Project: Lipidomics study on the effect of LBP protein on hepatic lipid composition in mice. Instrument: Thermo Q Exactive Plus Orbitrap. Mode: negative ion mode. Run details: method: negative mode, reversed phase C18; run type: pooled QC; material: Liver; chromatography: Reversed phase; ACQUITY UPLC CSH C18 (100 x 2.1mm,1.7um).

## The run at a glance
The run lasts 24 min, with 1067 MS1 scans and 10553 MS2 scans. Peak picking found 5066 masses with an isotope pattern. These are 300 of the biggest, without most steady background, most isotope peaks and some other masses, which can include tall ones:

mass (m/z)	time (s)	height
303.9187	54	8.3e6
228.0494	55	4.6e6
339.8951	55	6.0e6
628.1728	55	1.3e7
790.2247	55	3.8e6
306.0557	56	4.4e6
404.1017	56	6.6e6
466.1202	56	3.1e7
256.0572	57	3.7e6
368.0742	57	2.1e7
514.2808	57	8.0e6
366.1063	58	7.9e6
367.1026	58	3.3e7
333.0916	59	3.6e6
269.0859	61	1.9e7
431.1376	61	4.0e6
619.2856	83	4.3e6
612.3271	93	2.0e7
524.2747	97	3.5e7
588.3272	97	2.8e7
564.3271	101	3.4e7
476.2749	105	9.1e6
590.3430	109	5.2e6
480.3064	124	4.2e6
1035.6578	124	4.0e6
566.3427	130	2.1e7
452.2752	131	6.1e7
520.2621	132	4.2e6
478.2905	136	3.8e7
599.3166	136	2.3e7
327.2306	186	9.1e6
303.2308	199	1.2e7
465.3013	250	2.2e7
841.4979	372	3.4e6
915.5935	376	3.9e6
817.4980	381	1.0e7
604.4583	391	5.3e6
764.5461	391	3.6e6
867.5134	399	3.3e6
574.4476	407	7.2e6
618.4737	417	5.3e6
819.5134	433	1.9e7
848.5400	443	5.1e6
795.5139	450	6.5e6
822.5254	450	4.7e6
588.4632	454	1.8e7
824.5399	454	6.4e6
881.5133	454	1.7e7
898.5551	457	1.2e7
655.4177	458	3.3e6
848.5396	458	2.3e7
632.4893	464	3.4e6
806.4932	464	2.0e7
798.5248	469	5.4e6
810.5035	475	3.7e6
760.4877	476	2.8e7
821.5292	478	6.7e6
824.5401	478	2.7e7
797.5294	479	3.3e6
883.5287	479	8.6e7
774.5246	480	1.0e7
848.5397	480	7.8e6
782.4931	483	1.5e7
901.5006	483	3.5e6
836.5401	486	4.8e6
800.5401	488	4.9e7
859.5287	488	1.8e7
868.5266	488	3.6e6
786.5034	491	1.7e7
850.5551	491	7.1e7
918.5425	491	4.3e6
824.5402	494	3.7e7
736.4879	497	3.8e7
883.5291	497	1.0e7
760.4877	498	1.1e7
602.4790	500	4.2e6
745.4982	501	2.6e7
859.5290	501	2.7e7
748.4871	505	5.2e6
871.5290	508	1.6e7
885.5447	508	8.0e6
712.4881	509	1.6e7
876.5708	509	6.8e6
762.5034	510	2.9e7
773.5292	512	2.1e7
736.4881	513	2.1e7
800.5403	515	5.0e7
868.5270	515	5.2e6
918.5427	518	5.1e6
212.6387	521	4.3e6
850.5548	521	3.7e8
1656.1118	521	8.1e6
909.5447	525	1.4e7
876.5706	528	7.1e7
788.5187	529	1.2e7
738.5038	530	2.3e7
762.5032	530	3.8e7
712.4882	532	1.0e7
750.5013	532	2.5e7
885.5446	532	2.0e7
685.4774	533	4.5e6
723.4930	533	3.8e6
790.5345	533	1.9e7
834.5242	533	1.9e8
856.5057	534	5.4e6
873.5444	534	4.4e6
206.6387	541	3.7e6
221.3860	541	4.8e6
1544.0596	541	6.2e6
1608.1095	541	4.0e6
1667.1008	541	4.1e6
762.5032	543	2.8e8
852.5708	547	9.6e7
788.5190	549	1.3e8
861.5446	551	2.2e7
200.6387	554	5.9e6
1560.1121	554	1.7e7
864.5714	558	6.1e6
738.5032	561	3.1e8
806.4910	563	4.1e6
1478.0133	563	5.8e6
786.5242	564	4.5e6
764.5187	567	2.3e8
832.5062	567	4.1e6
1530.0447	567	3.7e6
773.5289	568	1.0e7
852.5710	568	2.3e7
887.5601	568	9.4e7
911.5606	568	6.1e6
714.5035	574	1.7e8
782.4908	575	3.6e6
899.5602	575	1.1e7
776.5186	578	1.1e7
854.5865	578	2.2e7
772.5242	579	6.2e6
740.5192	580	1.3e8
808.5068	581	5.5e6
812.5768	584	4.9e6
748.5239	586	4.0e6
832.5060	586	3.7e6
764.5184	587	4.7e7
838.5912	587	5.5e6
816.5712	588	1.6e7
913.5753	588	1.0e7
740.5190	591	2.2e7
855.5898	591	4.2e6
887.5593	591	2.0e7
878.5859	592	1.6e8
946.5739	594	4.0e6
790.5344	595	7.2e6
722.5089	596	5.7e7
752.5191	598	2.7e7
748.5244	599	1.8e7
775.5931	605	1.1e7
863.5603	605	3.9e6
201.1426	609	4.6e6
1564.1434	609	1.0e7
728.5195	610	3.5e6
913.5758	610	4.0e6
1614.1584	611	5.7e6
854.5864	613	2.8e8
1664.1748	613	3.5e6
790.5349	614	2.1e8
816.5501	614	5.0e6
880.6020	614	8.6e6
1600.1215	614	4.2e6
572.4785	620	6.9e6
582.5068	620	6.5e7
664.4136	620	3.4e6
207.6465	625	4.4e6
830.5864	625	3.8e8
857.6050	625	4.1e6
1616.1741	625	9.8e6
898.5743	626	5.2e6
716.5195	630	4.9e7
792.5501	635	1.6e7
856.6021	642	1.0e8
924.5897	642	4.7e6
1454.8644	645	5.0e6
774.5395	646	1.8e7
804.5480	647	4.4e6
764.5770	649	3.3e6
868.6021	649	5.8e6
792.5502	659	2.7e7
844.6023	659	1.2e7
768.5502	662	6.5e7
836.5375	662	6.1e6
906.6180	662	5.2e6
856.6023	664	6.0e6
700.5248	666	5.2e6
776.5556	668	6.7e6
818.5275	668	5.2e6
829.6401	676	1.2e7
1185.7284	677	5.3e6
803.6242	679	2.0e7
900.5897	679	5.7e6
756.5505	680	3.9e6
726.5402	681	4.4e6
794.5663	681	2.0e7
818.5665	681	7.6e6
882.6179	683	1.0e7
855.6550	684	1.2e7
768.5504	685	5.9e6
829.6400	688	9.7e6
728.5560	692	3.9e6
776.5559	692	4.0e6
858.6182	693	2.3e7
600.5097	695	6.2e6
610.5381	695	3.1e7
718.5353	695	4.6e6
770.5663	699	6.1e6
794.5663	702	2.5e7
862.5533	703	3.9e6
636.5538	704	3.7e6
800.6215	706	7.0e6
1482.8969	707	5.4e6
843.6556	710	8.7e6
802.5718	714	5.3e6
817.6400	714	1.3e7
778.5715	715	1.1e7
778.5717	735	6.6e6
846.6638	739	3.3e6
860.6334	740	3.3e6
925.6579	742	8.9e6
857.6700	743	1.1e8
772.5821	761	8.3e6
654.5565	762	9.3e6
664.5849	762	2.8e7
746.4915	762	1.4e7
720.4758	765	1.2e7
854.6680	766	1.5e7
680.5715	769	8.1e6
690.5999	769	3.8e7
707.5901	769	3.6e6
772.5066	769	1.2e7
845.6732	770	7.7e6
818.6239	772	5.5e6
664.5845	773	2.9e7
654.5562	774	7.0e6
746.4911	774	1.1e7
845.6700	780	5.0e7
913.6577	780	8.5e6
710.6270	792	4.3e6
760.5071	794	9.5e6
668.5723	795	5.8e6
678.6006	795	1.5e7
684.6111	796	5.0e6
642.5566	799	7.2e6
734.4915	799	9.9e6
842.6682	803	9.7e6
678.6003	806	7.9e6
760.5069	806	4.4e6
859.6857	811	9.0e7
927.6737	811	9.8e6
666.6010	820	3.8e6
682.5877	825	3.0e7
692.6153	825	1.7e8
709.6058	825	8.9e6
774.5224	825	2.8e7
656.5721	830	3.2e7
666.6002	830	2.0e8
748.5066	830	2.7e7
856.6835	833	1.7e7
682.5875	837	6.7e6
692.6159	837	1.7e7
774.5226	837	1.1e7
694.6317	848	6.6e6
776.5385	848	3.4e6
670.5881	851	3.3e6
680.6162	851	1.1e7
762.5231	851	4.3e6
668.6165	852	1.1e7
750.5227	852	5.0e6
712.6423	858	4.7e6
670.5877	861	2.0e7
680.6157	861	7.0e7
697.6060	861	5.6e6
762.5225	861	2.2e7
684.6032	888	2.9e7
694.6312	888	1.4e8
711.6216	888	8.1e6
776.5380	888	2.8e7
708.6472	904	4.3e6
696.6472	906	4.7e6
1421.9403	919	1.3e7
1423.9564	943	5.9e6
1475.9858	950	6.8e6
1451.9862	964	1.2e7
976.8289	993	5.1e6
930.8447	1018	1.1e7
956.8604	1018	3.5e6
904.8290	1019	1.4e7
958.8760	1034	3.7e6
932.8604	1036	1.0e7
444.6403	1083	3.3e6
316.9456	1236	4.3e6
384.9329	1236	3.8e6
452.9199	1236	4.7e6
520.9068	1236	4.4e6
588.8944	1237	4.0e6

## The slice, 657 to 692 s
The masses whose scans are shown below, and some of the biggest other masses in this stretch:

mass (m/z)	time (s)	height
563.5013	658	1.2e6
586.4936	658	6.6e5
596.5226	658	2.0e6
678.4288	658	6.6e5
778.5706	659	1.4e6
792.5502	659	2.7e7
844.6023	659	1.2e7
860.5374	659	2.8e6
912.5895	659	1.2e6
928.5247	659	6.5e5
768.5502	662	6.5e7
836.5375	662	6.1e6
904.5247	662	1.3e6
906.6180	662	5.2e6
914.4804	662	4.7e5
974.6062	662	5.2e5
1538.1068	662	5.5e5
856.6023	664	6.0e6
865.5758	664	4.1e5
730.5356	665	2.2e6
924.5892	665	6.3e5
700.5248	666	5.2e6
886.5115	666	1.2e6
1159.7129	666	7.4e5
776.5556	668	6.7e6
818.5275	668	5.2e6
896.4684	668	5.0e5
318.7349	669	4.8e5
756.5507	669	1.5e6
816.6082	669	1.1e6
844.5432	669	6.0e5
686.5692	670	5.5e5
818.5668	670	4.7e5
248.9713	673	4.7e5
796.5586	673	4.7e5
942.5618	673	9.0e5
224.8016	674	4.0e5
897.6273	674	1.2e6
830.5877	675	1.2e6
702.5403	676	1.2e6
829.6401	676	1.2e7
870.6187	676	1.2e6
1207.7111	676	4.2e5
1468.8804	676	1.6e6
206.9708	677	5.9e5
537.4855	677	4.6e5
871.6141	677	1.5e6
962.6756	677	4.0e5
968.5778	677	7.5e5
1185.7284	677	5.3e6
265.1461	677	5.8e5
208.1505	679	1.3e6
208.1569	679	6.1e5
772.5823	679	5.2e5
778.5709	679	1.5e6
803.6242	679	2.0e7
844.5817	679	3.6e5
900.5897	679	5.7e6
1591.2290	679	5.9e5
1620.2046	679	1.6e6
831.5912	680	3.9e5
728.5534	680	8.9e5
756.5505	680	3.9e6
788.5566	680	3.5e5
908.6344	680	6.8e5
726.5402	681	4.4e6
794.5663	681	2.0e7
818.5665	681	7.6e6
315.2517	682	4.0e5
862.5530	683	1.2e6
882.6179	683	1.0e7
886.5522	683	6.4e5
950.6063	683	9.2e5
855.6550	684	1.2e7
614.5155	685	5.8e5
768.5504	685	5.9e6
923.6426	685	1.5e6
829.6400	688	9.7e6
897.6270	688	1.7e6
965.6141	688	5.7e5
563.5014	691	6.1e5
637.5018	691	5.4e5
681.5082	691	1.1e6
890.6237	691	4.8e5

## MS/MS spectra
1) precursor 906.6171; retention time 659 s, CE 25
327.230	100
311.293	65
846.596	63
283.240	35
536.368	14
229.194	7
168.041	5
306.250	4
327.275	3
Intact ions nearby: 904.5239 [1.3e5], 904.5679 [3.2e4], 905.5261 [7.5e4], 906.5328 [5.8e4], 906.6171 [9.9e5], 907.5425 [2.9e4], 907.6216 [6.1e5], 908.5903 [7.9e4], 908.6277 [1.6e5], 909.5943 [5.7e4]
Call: phosphatidylcholine; PC 20:0_22:6; C50H88NO8P; [M+HCOO]-.
Peak formulas, by exact mass:
  168.041 C4H11NO4P-
  229.194 C17H25-
  283.240 C21H31-
  311.293 C20H39O2-
  327.230 C22H31O2-
  536.368 C27H55NO7P-
  846.596 C49H85NO8P- (C2H4O2 lost)

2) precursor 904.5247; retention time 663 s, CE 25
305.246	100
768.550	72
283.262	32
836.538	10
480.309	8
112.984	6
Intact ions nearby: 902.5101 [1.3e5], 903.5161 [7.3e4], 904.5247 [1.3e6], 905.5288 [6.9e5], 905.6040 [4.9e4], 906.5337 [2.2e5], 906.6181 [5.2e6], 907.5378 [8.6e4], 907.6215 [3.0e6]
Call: Tentatively the lipid PE 40:6 (C45H78NO8P, [M+CF3COO]-). Another ion of the same compound would help confirm this.
Peak formulas, by exact mass:
  283.262 C18H35O2-
  305.246 C20H33O2-

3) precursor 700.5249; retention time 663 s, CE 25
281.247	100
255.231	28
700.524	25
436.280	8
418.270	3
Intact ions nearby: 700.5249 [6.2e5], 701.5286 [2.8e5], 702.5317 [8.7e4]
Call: Likely formula C39H76NO7P ([M-H]-, ion C39H75NO7P-). Class: Glycerophospholipids.
Peak formulas, by exact mass:
  255.231 C16H31O2-
  281.247 C18H33O2-
  436.280 C21H43NO6P-
  700.524 precursor

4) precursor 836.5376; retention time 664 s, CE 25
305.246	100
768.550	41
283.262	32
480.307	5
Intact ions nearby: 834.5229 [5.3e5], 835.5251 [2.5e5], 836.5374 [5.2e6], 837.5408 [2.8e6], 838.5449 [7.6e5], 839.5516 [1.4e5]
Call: Comes out with scan 2, and together they fit one molecule, C45H78NO8P, as [M+CF3COO]- there and [M+HCOO]- here. Going by this scan only: Likely the lipid PE 38:3 (C43H80NO8P, [M-H+HCOONa]-). Another ion of the same compound would help confirm this.
Peak formulas, by exact mass:
  283.262 C18H35O2-
  305.246 C20H33O2-
  768.550 C43H79NO8P- (CHNaO2 lost)

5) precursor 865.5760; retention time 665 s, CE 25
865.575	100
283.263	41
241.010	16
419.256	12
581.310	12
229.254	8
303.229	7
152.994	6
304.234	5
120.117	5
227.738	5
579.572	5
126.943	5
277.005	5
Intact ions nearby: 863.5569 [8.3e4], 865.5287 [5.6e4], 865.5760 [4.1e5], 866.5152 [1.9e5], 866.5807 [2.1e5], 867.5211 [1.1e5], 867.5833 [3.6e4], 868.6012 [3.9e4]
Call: The fragments point to phosphatidylinositol: PI 18:0_18:0, C45H87O13P, [M-H]-.
Peak formulas, by exact mass:
  152.994 C3H6O5P-
  241.010 C6H10O8P-
  283.263 C18H35O2-
  419.256 C28H35O3-
  865.575 precursor

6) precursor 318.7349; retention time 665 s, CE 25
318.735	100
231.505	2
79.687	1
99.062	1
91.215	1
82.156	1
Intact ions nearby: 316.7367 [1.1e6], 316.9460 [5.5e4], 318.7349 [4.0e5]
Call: Likely inorganic or metal-containing ion. This scan alone may not settle the call.

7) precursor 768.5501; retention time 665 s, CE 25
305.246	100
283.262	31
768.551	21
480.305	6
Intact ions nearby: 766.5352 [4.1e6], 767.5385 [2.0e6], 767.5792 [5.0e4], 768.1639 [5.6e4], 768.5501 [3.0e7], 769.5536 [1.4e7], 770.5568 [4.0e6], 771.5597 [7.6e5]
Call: Elutes with scan 4, and the two masses fit one molecule, C43H80NO8P, as [M-H+HCOONa]- there and [M-H]- here. Level 3: PE 18:0_20:3 | C43H80NO8P | [M-H]-.
Peak formulas, by exact mass:
  283.262 C18H35O2-
  305.246 C20H33O2-
  480.305 C23H47NO7P-
  768.551 precursor

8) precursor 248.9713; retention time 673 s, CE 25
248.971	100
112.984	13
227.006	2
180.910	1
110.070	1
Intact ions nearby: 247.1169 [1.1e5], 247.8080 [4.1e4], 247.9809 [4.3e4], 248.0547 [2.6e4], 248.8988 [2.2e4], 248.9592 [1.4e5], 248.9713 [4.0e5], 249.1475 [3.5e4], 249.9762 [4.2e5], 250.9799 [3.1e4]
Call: Likely inorganic or metal-containing ion.

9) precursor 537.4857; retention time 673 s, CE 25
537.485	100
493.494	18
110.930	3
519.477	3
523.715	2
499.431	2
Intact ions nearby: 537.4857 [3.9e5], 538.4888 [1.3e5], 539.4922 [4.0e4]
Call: Likely formula C34H66O4 ([M-H]-, ion C34H65O4-). Class: Fatty Acyls.
Peak formulas, by exact mass:
  493.494 C33H65O2- (CO2 lost)
  537.485 precursor
Possible structures for C34H66O4 [M-H]- (probability):
  4,5-Ditridecyl-octanedioic acid, CCCCCCCCCCCCCC(CCC(=O)O)C(CCCCCCCCCCCCC)CCC(=O)O: 0.19
  2,5-di(tetradecyl)hexanedioic acid, CCCCCCCCCCCCCCC(CCC(CCCCCCCCCCCCCC)C(=O)O)C(=O)O: 0.10
  2,2-bis(13-methyltetradecyl)butanedioic acid, CC(C)CCCCCCCCCCCCC(CCCCCCCCCCCCC(C)C)(CC(=O)O)C(=O)O: 0.07
  none of these: 0.64

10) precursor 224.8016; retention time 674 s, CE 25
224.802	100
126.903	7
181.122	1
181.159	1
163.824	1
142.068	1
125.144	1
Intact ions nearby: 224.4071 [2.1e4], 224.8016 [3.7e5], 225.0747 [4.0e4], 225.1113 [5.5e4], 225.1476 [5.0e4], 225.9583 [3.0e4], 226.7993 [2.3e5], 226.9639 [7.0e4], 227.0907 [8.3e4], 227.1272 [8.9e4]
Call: Likely inorganic or metal-containing ion. This scan alone may not settle the call.

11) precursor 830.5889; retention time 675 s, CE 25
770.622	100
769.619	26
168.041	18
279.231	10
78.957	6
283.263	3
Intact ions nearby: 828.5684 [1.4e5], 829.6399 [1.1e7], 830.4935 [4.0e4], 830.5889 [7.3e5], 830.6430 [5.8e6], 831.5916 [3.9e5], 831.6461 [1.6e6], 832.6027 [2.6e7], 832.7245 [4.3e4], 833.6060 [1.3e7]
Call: Composition C45H85NO10P-; not identified further. This scan alone may not settle the call. The spectrum may be mixed.

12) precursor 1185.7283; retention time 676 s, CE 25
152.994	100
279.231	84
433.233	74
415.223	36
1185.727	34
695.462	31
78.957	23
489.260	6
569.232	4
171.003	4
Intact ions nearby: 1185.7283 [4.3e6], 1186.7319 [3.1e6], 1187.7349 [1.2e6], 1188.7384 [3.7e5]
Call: Likely formula C63H112O16P2 ([M-H]-, ion C63H111O16P2-).
Peak formulas, by exact mass:
  152.994 C3H6O5P-
  279.231 C18H31O2-
  415.223 C21H36O6P-
  433.233 C21H38O7P-
  695.462 C39H68O8P-
  1185.727 precursor
Possible structures for C63H112O16P2 [M-H]- (probability):
  CCCCCC=CCC=CCCCCCCCC(=O)OCC(O)COP(=O)(O)OCC(O)COP(=O)(O)OCC(COC(=O)CCCCCCCC=CCC=CCCCCC)OC(=O)CCCCCCCC=CCC=CCCCCC: 0.43
  1,2,2'-trilinoleoyl-,1'-monolysocardiolipin, CCCCCC=CCC=CCCCCCCCC(=O)OCC(COP(=O)(O)OCC(O)COP(=O)(O)OCC(CO)OC(=O)CCCCCCCC=CCC=CCCCCC)OC(=O)CCCCCCCC=CCC=CCCCCC: 0.15
  none of these: 0.42

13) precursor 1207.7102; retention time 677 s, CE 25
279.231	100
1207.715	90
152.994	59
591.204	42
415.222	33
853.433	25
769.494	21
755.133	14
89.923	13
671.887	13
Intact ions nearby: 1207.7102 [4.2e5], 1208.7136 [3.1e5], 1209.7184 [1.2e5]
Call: Elutes with scan 12, and the two masses fit one molecule, C63H112O16P2, as [M-H]- there and [M+Na-2H]- here. So this ion is probably C63H110NaO16P2-.
Peak formulas, by exact mass:
  279.231 C18H31O2-
  853.433 C42H72NaO12P2-
  1207.715 precursor

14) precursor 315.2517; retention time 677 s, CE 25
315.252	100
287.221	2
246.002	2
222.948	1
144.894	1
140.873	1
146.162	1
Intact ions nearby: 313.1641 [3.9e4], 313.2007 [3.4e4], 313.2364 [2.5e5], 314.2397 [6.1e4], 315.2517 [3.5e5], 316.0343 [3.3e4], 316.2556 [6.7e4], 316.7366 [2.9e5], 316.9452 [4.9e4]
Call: Best ion formula, uncertain: C18H35O4-.

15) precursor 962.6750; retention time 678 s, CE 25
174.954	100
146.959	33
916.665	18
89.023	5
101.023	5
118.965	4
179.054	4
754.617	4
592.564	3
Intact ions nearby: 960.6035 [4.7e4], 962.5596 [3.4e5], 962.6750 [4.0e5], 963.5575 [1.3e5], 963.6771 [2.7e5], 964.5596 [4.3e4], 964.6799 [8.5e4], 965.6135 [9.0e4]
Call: Composition C51H96NO15-; not identified further. Much of the strong signal is not assigned to this ion.

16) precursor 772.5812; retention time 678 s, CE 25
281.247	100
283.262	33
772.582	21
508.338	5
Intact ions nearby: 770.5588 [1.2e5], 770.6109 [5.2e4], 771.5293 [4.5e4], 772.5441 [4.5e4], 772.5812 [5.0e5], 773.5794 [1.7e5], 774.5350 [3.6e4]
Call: Likely formula C43H84NO8P ([M-H]-, ion C43H83NO8P-). Class: Glycerophospholipids.
Peak formulas, by exact mass:
  281.247 C18H33O2-
  283.262 C18H35O2-
  508.338 C25H51NO7P-
  772.582 precursor
Possible structures for C43H84NO8P [M-H]- (probability):
  PE-NMe2(18:1(11Z)/18:0), CCCCCCC=CCCCCCCCCCC(=O)OCC(COP(=O)(O)OCCN(C)C)OC(=O)CCCCCCCCCCCCCCCCC: 0.07
  CCCCCCCCC=CCCCCCCCC(=O)OC(COC(=O)CCCCCCCCCCCCCCCCC)COP(=O)([O-])OC[N+](C)(C)C: 0.04
  none of these: 0.89

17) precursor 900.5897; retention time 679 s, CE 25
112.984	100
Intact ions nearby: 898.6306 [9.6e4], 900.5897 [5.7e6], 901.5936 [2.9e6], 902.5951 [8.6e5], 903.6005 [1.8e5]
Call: Best ion formula, uncertain: C48H87NO12P-. Another ion of the same compound would help confirm this. Much of the strong signal is not assigned to this ion.

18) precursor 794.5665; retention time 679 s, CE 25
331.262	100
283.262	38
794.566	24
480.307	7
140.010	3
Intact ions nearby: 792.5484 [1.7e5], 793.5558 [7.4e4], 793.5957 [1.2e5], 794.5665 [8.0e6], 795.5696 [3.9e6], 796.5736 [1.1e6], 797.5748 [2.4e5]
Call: phosphatidylethanolamine; PE 18:0_22:4; C45H82NO8P; [M-H]-.
Peak formulas, by exact mass:
  283.262 C18H35O2-
  331.262 C22H35O2-
  480.307 C23H47NO7P-
  794.566 precursor

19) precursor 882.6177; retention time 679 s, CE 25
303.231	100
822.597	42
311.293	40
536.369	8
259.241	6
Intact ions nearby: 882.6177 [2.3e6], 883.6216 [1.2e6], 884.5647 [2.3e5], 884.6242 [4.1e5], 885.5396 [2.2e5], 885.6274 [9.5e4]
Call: [M+HCOO]- of PC 20:0_20:4, C48H88NO8P (rule-based lipid annotation).
Peak formulas, by exact mass:
  259.241 C19H31-
  303.231 C20H31O2-
  311.293 C20H39O2-
  536.369 C27H55NO7P-
  822.597 C47H85NO8P- (C2H4O2 lost)

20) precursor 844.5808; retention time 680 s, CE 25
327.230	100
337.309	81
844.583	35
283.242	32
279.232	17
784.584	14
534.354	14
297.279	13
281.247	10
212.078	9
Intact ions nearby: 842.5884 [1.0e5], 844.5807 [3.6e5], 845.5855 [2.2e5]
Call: Likely formula C49H84NO8P ([M-H]-, ion C49H83NO8P-).
Peak formulas, by exact mass:
  279.232 C18H31O2-
  281.247 C18H33O2-
  327.230 C22H31O2-
  337.309 C22H41O2-
  534.354 C34H48NO4-
  844.583 precursor

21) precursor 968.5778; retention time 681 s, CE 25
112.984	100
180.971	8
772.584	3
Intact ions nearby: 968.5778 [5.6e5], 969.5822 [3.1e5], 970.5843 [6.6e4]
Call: Composition C49H86F3NO12P-; not identified further. Another ion of the same compound would help confirm this.
Peak formulas, by exact mass:
  180.971 CH4F2O6P-

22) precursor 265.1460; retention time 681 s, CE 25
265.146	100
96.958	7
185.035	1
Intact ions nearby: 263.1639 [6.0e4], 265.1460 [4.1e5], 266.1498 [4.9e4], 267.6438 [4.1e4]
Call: Best ion formula, uncertain: C12H25O4S-. This scan alone may not settle the call.

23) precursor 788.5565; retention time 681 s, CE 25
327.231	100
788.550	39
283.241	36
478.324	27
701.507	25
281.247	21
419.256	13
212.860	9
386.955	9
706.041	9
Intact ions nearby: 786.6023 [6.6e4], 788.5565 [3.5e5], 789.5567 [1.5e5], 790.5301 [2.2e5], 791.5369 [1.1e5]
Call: Likely formula C46H80NO7P ([M-H]-, ion C46H79NO7P-).
Peak formulas, by exact mass:
  281.247 C18H33O2-
  283.241 C21H31-
  327.231 C22H31O2-
  419.256 C28H35O3-
  788.550 precursor

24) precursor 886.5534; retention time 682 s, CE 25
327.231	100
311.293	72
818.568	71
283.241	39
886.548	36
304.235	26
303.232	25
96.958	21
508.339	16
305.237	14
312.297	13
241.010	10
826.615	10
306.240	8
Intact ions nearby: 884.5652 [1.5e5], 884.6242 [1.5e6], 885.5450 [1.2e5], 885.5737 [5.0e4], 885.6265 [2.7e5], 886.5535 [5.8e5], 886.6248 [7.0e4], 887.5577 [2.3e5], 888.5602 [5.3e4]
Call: Tentatively the lipid PE 42:6 (C47H82NO8P, [M-H+HCOONa]-). Another ion of the same compound would help confirm this.
Peak formulas, by exact mass:
  283.241 C21H31-
  311.293 C20H39O2-
  327.231 C22H31O2-
  508.339 C32H46NO4-
  886.548 precursor

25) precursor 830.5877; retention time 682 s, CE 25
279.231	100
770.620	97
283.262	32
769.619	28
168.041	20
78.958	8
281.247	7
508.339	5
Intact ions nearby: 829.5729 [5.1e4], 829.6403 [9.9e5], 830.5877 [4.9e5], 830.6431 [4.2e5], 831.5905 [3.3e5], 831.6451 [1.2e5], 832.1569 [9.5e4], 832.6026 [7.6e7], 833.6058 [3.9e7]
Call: Likely formula C44H84NO8P ([M+HCOO]-, ion C45H85NO10P-). Class: Glycerophospholipids. This scan alone may not settle the call.
Peak formulas, by exact mass:
  78.958 O3P-
  168.041 C4H11NO4P-
  279.231 C18H31O2-
  281.247 C18H33O2-
  283.262 C18H35O2-

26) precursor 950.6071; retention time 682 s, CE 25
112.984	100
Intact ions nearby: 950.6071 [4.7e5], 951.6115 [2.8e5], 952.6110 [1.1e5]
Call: Elutes with scan 19, and together they fit one molecule, C48H88NO8P, as [M+HCOO]- there and [M+HCOO+HCOONa]- here. Going by this scan only: Best ion formula, uncertain: C52H89NO12P-. Much of the strong signal is not assigned to this ion.

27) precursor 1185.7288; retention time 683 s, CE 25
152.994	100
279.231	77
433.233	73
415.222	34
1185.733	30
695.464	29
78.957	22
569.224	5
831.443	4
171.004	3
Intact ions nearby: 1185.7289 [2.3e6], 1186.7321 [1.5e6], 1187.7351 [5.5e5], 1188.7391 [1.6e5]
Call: Likely formula C63H112O16P2 ([M-H]-, ion C63H111O16P2-).
Peak formulas, by exact mass:
  152.994 C3H6O5P-
  279.231 C18H31O2-
  415.222 C21H36O6P-
  433.233 C21H38O7P-
  1185.733 precursor
Possible structures for C63H112O16P2 [M-H]- (probability):
  CCCCCC=CCC=CCCCCCCCC(=O)OCC(O)COP(=O)(O)OCC(O)COP(=O)(O)OCC(COC(=O)CCCCCCCC=CCC=CCCCCC)OC(=O)CCCCCCCC=CCC=CCCCCC: 0.43
  1,2,2'-trilinoleoyl-,1'-monolysocardiolipin, CCCCCC=CCC=CCCCCCCCC(=O)OCC(COP(=O)(O)OCC(O)COP(=O)(O)OCC(CO)OC(=O)CCCCCCCC=CCC=CCCCCC)OC(=O)CCCCCCCC=CCC=CCCCCC: 0.15
  none of these: 0.42

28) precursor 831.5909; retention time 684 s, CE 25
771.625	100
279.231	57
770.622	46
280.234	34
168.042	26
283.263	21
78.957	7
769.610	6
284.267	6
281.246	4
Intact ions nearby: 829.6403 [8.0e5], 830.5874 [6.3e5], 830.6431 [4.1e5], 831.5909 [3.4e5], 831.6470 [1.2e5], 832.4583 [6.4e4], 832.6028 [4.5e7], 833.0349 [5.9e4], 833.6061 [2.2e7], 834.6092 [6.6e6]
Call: Best ion formula, uncertain: C45H85NO10P-. What was isolated is the M+1 isotope of that ion.

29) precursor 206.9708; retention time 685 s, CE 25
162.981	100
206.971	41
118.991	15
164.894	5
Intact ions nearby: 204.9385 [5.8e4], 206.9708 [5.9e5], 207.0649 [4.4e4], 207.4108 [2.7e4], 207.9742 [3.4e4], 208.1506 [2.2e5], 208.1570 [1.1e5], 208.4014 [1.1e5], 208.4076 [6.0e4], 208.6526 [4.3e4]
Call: Likely inorganic or metal-containing ion. This scan alone may not settle the call.

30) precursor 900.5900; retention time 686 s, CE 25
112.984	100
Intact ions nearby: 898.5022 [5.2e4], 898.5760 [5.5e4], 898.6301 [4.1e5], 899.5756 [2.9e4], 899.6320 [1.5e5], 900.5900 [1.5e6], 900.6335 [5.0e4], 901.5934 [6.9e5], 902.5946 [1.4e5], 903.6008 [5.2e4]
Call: Composition C48H87NO12P-; not identified further. Another ion of the same compound would help confirm this. Much of the strong signal is not assigned to this ion.

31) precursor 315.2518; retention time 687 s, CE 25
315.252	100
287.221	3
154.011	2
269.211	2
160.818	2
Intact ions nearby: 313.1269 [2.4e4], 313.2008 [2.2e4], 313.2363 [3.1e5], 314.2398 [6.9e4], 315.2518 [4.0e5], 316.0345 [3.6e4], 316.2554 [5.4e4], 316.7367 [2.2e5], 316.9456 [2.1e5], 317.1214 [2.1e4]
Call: Best ion formula, uncertain: C18H35O4-.

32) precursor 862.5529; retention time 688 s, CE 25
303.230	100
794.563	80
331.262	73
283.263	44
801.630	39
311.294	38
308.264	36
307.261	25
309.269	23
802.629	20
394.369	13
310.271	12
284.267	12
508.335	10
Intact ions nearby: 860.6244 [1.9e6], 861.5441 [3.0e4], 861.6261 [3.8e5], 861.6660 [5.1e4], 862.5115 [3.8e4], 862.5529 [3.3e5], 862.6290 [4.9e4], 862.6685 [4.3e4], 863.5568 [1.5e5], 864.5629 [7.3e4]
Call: Likely the lipid PE 40:4 (C45H82NO8P, [M-H+HCOONa]-). Another ion of the same compound would help confirm this.
Peak formulas, by exact mass:
  283.263 C18H35O2-
  303.230 C20H31O2-
  331.262 C22H35O2-
  508.335 C23H52NNaO7P-

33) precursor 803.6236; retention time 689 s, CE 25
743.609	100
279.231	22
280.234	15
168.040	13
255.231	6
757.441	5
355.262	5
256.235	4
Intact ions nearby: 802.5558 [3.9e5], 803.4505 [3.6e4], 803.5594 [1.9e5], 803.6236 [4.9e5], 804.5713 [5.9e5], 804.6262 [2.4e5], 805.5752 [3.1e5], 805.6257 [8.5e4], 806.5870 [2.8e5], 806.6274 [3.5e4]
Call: Composition C44H88N2O8P-; not identified further.

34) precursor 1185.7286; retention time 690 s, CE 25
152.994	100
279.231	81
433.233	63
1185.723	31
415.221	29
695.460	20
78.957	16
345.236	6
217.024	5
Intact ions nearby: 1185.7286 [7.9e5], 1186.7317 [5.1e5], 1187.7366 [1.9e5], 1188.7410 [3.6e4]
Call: Likely formula C63H112O16P2 ([M-H]-, ion C63H111O16P2-). Class: Glycerophospholipids.
Peak formulas, by exact mass:
  152.994 C3H6O5P-
  279.231 C18H31O2-
  415.221 C21H36O6P-
  433.233 C21H38O7P-
  1185.723 precursor
Possible structures for C63H112O16P2 [M-H]- (probability):
  CCCCCC=CCC=CCCCCCCCC(=O)OCC(O)COP(=O)(O)OCC(O)COP(=O)(O)OCC(COC(=O)CCCCCCCC=CCC=CCCCCC)OC(=O)CCCCCCCC=CCC=CCCCCC: 0.43
  1,2,2'-trilinoleoyl-,1'-monolysocardiolipin, CCCCCC=CCC=CCCCCCCCC(=O)OCC(COP(=O)(O)OCC(O)COP(=O)(O)OCC(CO)OC(=O)CCCCCCCC=CCC=CCCCCC)OC(=O)CCCCCCCC=CCC=CCCCCC: 0.15
  none of these: 0.42

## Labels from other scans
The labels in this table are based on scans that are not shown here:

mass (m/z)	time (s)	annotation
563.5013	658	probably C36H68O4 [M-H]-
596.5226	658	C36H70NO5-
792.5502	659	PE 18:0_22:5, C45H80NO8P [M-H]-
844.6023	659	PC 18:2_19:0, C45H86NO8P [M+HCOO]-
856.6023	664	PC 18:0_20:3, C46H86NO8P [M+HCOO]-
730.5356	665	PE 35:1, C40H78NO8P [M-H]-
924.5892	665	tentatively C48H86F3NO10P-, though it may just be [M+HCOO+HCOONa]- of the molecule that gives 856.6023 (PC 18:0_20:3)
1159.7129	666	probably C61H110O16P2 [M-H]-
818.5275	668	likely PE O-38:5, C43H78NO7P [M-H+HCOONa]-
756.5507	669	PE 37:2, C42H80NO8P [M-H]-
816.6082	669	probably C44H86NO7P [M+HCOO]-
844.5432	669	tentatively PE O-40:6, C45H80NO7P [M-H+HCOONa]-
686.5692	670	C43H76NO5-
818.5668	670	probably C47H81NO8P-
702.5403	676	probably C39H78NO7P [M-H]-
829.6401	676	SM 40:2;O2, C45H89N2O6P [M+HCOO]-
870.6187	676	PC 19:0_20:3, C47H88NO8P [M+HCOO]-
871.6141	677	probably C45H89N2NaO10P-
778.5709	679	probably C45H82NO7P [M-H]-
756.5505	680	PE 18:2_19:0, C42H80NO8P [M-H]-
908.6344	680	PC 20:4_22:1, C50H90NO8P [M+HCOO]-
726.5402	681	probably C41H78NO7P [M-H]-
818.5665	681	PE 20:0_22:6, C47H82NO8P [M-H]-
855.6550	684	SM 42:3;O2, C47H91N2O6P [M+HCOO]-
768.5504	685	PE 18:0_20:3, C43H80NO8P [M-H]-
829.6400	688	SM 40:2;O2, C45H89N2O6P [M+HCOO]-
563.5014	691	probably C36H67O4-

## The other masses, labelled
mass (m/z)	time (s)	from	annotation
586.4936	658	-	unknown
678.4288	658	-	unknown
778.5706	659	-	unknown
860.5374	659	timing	probably [M-H+HCOONa]- of the molecule that gives 792.5502 (PE 18:0_22:5)
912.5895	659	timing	probably [M+HCOO+HCOONa]- of the molecule that gives 844.6023 (PC 18:2_19:0)
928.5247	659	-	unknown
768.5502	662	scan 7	PE 18:0_20:3, C43H80NO8P [M-H]-
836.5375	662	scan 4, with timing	probably [M-H+HCOONa]- of the molecule that gives 768.5502 (PE 18:0_20:3)
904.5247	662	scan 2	tentatively PE 40:6, C45H78NO8P [M+CF3COO]-
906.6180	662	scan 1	PC 20:0_22:6, C50H88NO8P [M+HCOO]-
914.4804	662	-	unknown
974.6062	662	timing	probably [M+HCOO+HCOONa]- of the molecule that gives 906.6180 (PC 20:0_22:6)
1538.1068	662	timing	probably [2M-H]- of the molecule that gives 768.5502 (PE 18:0_20:3)
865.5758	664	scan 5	PI 18:0_18:0, C45H87O13P [M-H]-
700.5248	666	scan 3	probably C39H76NO7P [M-H]-
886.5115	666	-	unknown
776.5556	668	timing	probably [M-H]- of the molecule that gives 844.5432 (tentatively PE O-40:6)
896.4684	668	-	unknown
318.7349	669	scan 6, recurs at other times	probably an inorganic or metal-containing ion (perhaps background, or a peak's tail)
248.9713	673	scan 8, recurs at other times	probably an inorganic or metal-containing ion (perhaps background, or a peak's tail)
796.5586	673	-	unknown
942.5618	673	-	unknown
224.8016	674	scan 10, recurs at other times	probably an inorganic or metal-containing ion (perhaps background, or a peak's tail)
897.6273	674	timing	probably [M+HCOO+HCOONa]- of the molecule that gives 829.6401 (SM 40:2;O2)
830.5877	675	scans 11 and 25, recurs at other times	probably C44H84NO8P [M+HCOO]- (perhaps background, or a peak's tail)
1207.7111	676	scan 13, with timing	probably [M+Na-2H]- of the molecule that gives 1185.7284 (C63H112O16P2)
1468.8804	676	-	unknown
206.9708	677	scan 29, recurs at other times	probably an inorganic or metal-containing ion (perhaps background, or a peak's tail)
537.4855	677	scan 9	probably C34H66O4 [M-H]-
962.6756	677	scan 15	probably C51H96NO15- (the spectrum may be mixed)
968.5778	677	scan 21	probably C49H86F3NO12P-
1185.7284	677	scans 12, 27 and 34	probably C63H112O16P2 [M-H]-
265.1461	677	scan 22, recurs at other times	tentatively C12H25O4S- (perhaps background, or a peak's tail)
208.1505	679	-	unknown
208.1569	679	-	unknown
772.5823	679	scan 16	probably C43H84NO8P [M-H]-
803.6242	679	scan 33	probably C44H88N2O8P-
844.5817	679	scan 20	probably C49H84NO8P [M-H]-
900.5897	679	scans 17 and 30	tentatively C48H87NO12P- (the spectrum may be mixed)
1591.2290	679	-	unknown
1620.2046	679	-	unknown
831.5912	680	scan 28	perhaps an isotope peak of C45H85NO10P-
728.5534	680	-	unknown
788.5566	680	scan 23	probably C46H80NO7P [M-H]-
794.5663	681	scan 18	PE 18:0_22:4, C45H82NO8P [M-H]-
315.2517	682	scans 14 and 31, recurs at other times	tentatively C18H35O4- (perhaps background, or a peak's tail)
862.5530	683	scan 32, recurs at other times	likely PE 40:4, C45H82NO8P [M-H+HCOONa]- (perhaps background, or a peak's tail)
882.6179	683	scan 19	PC 20:0_20:4, C48H88NO8P [M+HCOO]-
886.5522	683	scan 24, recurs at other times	tentatively PE 42:6, C47H82NO8P [M-H+HCOONa]- (perhaps background, or a peak's tail)
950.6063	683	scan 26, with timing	tentatively C52H89NO12P- (the spectrum may be mixed), though it may just be [M+HCOO+HCOONa]- of the molecule that gives 882.6179 (PC 20:0_20:4)
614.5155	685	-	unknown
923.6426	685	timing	probably [M+HCOO+HCOONa]- of the molecule that gives 855.6550 (SM 42:3;O2)
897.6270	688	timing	probably [M+HCOO+HCOONa]- of the molecule that gives 829.6400 (SM 40:2;O2)
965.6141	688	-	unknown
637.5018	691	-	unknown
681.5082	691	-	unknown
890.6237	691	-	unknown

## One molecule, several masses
- At 659 s, 2 masses probably come from one molecule, PE 18:0_22:5 (C45H80NO8P): 792.5502 [M-H]- and 860.5374 [M-H+HCOONa]-.
- At 659 s, 2 masses probably come from one molecule, PC 18:2_19:0 (C45H86NO8P): 844.6023 [M+HCOO]- and 912.5895 [M+HCOO+HCOONa]-.
- At 662 s, 3 masses probably come from one molecule, PE 18:0_20:3 (C43H80NO8P): 768.5502 [M-H]-, 836.5375 [M-H+HCOONa]- and 1538.1068 [2M-H]-.
- At 662 s, 2 masses probably come from one molecule, PC 20:0_22:6 (C50H88NO8P): 906.6180 [M+HCOO]- and 974.6062 [M+HCOO+HCOONa]-.
- At 669 s, 2 masses probably come from one molecule, tentatively PE O-40:6 (C45H80NO7P): 844.5432 [M-H+HCOONa]- and 776.5556 [M-H]-.
- At 676 s, 2 masses probably come from one molecule, SM 40:2;O2 (C45H89N2O6P): 829.6401 [M+HCOO]- and 897.6273 [M+HCOO+HCOONa]-.
- At 677 s, 2 masses probably come from one molecule, C63H112O16P2: 1185.7284 [M-H]- and 1207.7111 [M+Na-2H]-.
- At 684 s, 2 masses probably come from one molecule, SM 42:3;O2 (C47H91N2O6P): 855.6550 [M+HCOO]- and 923.6426 [M+HCOO+HCOONa]-.
- At 688 s, 2 masses probably come from one molecule, SM 40:2;O2 (C45H89N2O6P): 829.6400 [M+HCOO]- and 897.6270 [M+HCOO+HCOONa]-.